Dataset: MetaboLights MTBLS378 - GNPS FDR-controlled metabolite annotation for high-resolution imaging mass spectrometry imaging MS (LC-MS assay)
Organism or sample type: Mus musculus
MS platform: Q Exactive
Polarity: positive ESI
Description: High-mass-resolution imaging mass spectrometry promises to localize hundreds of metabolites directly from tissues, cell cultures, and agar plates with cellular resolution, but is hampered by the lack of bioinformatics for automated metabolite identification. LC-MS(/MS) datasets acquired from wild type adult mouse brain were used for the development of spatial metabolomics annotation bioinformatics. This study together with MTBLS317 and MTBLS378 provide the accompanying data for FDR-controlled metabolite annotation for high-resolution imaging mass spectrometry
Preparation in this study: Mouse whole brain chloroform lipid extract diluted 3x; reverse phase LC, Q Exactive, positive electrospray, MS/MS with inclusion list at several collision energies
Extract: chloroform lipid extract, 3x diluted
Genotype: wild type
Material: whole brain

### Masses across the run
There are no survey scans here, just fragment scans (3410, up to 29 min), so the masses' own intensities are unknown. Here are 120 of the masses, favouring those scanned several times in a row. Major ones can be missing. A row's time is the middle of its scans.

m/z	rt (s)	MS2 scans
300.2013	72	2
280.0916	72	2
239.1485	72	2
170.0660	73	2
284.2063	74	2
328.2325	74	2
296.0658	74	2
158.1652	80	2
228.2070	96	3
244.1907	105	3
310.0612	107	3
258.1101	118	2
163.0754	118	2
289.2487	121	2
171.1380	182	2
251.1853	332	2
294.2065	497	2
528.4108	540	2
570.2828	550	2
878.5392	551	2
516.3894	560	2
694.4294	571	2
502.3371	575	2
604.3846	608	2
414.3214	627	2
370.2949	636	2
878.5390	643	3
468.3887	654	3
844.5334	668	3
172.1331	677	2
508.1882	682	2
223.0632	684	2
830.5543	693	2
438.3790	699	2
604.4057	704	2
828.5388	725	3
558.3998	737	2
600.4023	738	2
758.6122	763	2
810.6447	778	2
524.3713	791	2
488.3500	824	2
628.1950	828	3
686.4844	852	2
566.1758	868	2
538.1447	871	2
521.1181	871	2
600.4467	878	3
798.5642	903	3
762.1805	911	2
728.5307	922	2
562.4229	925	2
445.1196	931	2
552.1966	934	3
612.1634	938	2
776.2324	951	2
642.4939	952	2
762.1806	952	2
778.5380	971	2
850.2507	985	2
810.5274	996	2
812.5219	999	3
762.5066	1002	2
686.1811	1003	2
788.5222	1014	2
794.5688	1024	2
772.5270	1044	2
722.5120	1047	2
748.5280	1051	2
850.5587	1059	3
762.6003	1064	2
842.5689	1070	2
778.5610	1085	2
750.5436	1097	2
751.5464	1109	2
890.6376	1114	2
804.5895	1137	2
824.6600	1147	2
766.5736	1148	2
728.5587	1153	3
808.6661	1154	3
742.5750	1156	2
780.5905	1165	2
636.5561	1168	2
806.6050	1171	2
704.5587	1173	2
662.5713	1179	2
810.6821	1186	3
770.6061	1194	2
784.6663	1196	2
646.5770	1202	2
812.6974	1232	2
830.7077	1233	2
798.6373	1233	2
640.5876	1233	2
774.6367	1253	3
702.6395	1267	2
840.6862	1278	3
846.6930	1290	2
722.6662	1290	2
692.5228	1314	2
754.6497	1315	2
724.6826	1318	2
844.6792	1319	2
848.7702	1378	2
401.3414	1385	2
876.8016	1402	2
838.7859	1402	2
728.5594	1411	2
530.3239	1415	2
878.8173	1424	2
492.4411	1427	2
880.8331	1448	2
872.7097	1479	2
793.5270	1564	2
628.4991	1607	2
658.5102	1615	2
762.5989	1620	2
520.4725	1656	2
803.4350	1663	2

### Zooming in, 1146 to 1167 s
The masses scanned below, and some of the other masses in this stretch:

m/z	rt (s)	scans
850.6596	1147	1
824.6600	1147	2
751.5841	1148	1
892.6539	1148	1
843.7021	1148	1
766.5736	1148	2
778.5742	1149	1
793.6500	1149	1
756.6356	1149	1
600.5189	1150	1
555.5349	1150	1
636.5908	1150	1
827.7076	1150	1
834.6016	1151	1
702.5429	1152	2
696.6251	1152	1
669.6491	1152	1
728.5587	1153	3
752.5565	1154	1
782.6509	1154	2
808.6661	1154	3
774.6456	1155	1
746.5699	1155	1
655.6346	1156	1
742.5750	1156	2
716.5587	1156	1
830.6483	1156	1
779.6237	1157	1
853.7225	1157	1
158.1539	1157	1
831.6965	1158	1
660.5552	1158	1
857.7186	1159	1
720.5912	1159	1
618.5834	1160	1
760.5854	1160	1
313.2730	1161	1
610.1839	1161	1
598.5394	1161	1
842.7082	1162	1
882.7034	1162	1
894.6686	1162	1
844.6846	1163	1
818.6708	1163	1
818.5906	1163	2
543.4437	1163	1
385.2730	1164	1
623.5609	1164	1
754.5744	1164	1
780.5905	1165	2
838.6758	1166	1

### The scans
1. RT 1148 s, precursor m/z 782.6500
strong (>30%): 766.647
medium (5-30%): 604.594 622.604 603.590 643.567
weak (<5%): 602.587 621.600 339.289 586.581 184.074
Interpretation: The ion is C46H88NO8+. Much of the strong signal is not assigned to this ion.

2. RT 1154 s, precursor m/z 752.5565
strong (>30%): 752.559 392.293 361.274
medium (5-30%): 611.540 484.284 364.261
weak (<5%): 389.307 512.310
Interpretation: [M+H]+ of PE O-38:5, C43H78NO7P.
Annotated peaks: m/z 752.559 precursor | m/z 611.540 C41H71O3+ | m/z 484.284 C25H43NO6P+ | m/z 389.307 C25H41O3+ | m/z 361.274 C23H37O3+

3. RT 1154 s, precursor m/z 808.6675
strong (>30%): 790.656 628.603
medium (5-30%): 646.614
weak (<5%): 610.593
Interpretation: C48H90NO8+; most likely C48H89NO8 as [M+H]+. No structure assigned. Likely class: Sphingolipids.
Annotated peaks: m/z 790.656 C48H88NO7+ (H2O lost) | m/z 646.614 C42H80NO3+ | m/z 628.603 C42H78NO2+

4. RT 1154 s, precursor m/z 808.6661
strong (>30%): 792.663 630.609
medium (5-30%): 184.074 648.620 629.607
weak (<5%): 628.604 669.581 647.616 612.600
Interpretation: The ion is C48H90NO8+. A better scan would help confirm this. Much of the strong signal is not assigned to this ion.

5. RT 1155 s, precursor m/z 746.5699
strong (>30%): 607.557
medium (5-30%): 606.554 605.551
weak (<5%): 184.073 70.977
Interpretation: [M+H]+ of PE 36:1, C41H80NO8P.
Annotated peaks: m/z 606.554 C35H77NO4P+ | m/z 605.551 C39H73O4+

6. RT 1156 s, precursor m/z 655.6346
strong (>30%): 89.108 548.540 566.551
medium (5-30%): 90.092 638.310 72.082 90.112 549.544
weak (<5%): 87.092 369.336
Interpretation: Low-mass fragments fit 90.092 C4H12NO+, 89.108 C4H13N2+, 72.082 C4H10N+. Formula candidates: C40H83N2O4+ 0.38. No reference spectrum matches.

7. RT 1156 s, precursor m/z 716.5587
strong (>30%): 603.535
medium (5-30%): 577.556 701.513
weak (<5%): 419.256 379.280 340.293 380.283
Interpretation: Ion formula probably C40H79NO7P+. Likely class: Glycerophospholipids. A better scan would help confirm this.
Annotated peaks: m/z 603.535 C39H71O4+ | m/z 577.556 C38H73O3+

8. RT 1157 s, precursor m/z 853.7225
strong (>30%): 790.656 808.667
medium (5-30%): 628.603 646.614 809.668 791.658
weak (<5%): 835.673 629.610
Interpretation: C50H97N2O8+; most likely C50H93NO8 as [M+NH4]+. No structure assigned. Likely class: Sphingolipids. A better scan would help confirm this.
Annotated peaks: m/z 808.667 C48H90NO8+ (C2H7N lost) | m/z 790.656 C48H88NO7+ | m/z 646.614 C42H80NO3+ | m/z 628.603 C42H78NO2+

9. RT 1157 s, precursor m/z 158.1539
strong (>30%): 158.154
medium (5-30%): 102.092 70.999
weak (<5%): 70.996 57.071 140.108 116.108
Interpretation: C9H20NO+; most likely C9H19NO as [M+H]+. No structure assigned.
Annotated peaks: m/z 158.154 precursor | m/z 116.108 C6H14NO+ (C3H6 lost) | m/z 102.092 C5H12NO+ (C4H8 lost) | m/z 57.071 C4H9+

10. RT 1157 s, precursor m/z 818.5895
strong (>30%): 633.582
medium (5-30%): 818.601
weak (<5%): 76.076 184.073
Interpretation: PS 38:1, C44H84NO10P, [M+H]+; phosphatidylserine by its class-specific fragments. Only the total of carbons and double bonds is known.
Annotated peaks: m/z 818.601 precursor | m/z 633.582 C41H77O4+ | m/z 76.076 C3H10NO+

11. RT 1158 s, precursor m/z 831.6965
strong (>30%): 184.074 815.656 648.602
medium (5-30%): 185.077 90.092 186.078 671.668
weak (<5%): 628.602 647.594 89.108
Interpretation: A weak lead: SM 42:0;O4, C47H97N2O8P, [M+H-H2O]+.
Annotated peaks: m/z 648.602 C38H83NO4P+ | m/z 184.074 C5H15NO4P+ | m/z 90.092 C4H12NO+

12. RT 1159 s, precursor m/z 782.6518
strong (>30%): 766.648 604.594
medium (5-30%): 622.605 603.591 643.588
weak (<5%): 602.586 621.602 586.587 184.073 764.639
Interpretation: The ion is C46H88NO8+. Much of the strong signal is not assigned to this ion.

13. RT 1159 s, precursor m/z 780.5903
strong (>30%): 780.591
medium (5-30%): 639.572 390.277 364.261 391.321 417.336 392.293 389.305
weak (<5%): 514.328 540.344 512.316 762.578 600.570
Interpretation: Probably PE O-40:5, C45H82NO7P, as [M+H]+. A better scan would help confirm this.
Annotated peaks: m/z 780.591 precursor | m/z 762.578 C45H81NO6P+ (H2O lost) | m/z 639.572 C43H75O3+ | m/z 540.344 C29H51NO6P+ | m/z 514.328 C27H49NO6P+ | m/z 512.316 C27H47NO6P+ | m/z 417.336 C27H45O3+ | m/z 391.321 C25H43O3+ | m/z 389.305 C25H41O3+

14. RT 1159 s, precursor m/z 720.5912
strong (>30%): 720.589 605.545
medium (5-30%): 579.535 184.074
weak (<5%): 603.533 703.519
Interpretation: Probably PC O-32:0, C40H82NO7P, as [M+H]+. A better scan would help confirm this.
Annotated peaks: m/z 720.589 precursor | m/z 579.535 C37H71O4+ | m/z 184.074 C5H15NO4P+

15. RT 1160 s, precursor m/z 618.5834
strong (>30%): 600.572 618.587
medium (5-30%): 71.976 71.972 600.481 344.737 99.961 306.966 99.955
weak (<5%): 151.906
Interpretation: Ion formula probably C40H76NO3+.
Annotated peaks: m/z 618.587 precursor | m/z 600.572 C40H74NO2+ (H2O lost)

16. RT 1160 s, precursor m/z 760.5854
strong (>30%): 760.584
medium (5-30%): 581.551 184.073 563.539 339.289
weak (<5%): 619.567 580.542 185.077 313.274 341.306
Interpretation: The ion is C42H83NO8P+. Likely class: Glycerophospholipids.
Annotated peaks: m/z 760.584 precursor | m/z 619.567 C40H75O4+ | m/z 581.551 C37H73O4+ | m/z 580.542 C40H70NO+ | m/z 563.539 C37H71O3+ | m/z 339.289 C21H39O3+ | m/z 184.073 C5H15NO4P+

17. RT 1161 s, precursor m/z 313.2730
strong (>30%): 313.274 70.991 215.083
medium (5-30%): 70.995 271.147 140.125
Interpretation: The ion is C19H37O3+. Possibly formed in the source. Much of the strong signal is not assigned to this ion.

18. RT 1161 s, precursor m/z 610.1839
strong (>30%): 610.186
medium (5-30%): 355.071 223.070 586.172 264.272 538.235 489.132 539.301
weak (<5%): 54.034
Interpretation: Reads as siloxane background ion. A better scan would help confirm this.

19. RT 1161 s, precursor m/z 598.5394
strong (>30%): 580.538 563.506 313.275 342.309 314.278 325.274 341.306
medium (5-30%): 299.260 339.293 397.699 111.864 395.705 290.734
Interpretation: Lipid: DG 33:1 (C36H68O5, [M+NH4]+). Sum composition; the individual chains are not resolved.
Annotated peaks: m/z 563.506 C36H67O4+ (H2O + NH3 lost) | m/z 341.306 C21H41O3+ | m/z 325.274 C20H37O3+ | m/z 313.275 C19H37O3+ | m/z 299.260 C18H35O3+

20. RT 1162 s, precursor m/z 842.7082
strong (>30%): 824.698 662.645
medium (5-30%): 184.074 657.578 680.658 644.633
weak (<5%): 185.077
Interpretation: C49H96NO9+; most likely C49H95NO9 as [M+H]+. No structure assigned.
Annotated peaks: m/z 824.698 C49H94NO8+ (H2O lost) | m/z 680.658 C43H86NO4+ | m/z 662.645 C43H84NO3+ | m/z 644.633 C43H82NO2+

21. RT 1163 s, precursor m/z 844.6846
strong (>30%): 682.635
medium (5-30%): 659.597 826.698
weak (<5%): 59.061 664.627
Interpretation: C48H94NO10+; most likely C48H93NO10 as [M+H]+. No structure assigned.
Annotated peaks: m/z 682.635 C42H84NO5+

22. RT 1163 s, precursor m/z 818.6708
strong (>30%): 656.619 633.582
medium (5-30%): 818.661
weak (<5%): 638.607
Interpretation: C46H92NO10+; most likely C46H91NO10 as [M+H]+. No structure assigned.
Annotated peaks: m/z 656.619 C40H82NO5+

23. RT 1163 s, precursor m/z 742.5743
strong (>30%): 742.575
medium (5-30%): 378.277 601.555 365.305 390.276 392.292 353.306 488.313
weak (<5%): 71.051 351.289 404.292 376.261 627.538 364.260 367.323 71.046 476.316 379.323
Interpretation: Elutes with scan 14, and together they fit one molecule, C40H82NO7P, as [M+H]+ there and [M+Na]+ here. Without that clue: C42H81NO7P+; most likely C42H80NO7P as [M+H]+. No structure assigned. Likely class: Glycerophospholipids.
Annotated peaks: m/z 742.575 precursor | m/z 627.538 C41H71O4+ | m/z 601.555 C40H73O3+ | m/z 488.313 C25H47NO6P+ | m/z 476.316 C24H47NO6P+ | m/z 379.323 C24H43O3+ | m/z 376.261 C19H39NO4P+ | m/z 367.323 C23H43O3+ | m/z 365.305 C23H41O3+ | m/z 364.260 C18H39NO4P+ | m/z 353.306 C22H41O3+ | m/z 351.289 C22H39O3+ | m/z 71.051 C4H7O+

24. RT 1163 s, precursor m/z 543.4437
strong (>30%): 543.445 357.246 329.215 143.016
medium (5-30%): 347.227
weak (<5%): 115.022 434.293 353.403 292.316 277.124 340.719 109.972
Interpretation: Tentatively dodecyl 3-(3-oxo-3-tetradecoxypropyl)sulfanylpropanoate, CCCCCCCCCCCCCCOC(=O)CCSCCC(=O)OCCCCCCCCCCCC or a related isomer (C32H62O4S, [M+H]+).
Annotated peaks: m/z 543.445 precursor | m/z 357.246 C20H37O3S+ | m/z 347.227 C18H35O4S+ | m/z 329.215 C18H33O3S+ | m/z 143.016 C6H7O2S+ | m/z 115.022 C5H7OS+

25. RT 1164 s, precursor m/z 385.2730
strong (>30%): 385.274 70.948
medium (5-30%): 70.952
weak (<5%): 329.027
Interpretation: The ion is C25H37O3+. A better scan would help confirm this.

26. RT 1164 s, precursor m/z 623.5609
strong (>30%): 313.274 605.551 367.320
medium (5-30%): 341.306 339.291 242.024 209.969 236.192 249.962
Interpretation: C39H75O5+; most likely C39H74O5 as [M+H]+. No structure assigned. Likely class: Glycerolipids.
Annotated peaks: m/z 605.551 C39H73O4+ (H2O lost) | m/z 367.320 C23H43O3+ | m/z 341.306 C21H41O3+ | m/z 339.291 C21H39O3+ | m/z 313.274 C19H37O3+

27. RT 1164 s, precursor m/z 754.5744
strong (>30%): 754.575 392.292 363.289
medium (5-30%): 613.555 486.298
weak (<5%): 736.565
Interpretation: A weak lead: PE O-38:4, C43H80NO7P, [M+H]+.
Annotated peaks: m/z 754.575 precursor | m/z 613.555 C41H73O3+ | m/z 486.298 C25H45NO6P+ | m/z 363.289 C23H39O3+

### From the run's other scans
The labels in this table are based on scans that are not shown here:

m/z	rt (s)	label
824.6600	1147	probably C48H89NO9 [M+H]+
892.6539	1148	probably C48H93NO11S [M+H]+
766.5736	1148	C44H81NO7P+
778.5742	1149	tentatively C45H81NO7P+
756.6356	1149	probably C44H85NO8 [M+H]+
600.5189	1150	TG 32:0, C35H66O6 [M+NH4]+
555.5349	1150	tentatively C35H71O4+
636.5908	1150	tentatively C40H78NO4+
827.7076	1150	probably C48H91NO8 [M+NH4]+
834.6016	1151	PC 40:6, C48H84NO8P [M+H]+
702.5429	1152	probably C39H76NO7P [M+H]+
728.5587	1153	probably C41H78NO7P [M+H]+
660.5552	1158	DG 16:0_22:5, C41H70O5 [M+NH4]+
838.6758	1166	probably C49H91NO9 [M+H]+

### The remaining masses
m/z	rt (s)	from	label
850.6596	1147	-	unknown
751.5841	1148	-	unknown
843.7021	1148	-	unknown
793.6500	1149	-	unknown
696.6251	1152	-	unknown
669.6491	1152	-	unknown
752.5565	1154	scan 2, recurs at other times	PE O-38:5, C43H78NO7P [M+H]+ (perhaps background, or a peak's tail)
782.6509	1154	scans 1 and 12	probably C46H88NO8+ (the spectrum may be mixed)
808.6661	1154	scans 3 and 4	probably C48H89NO8 [M+H]+
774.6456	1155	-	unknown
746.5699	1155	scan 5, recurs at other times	PE 36:1, C41H80NO8P [M+H]+ (perhaps background, or a peak's tail)
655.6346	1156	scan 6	unknown
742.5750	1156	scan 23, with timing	probably C42H80NO7P [M+H]+, though it may just be [M+Na]+ of the molecule that gives 720.5912 (likely PC O-32:0)
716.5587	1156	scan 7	tentatively C40H79NO7P+
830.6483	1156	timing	probably [M+Na]+ of the molecule that gives 808.6661 (C48H89NO8)
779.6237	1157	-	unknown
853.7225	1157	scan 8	probably C50H93NO8 [M+NH4]+
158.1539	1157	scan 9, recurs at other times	probably C9H19NO [M+H]+ (perhaps background, or a peak's tail)
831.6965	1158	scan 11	tentatively SM 42:0;O4, C47H97N2O8P [M+H-H2O]+
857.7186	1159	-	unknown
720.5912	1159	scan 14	likely PC O-32:0, C40H82NO7P [M+H]+
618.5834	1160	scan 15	tentatively C40H76NO3+
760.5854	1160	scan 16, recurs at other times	C42H83NO8P+ (perhaps background, or a peak's tail)
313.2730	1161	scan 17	probably C19H37O3+ (the spectrum may be mixed)
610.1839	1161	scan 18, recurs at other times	probably a siloxane background ion (perhaps background, or a peak's tail)
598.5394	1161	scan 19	DG 33:1, C36H68O5 [M+NH4]+
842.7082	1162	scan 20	probably C49H95NO9 [M+H]+
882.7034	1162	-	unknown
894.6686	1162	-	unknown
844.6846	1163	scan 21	probably C48H93NO10 [M+H]+
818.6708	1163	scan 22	probably C46H91NO10 [M+H]+
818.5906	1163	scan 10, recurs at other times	PS 38:1, C44H84NO10P [M+H]+ (perhaps background, or a peak's tail)
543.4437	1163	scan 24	tentatively dodecyl 3-(3-oxo-3-tetradecoxypropyl)sulfanylpropanoate or an isomer, C32H62O4S [M+H]+, usually a lab contaminant
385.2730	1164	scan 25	probably C25H37O3+
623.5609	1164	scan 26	probably C39H74O5 [M+H]+
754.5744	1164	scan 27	tentatively PE O-38:4, C43H80NO7P [M+H]+
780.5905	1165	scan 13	likely PE O-40:5, C45H82NO7P [M+H]+

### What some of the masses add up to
- At 1154 s, 2 masses probably come from one molecule, C48H89NO8: 808.6661 [M+H]+ and 830.6483 [M+Na]+.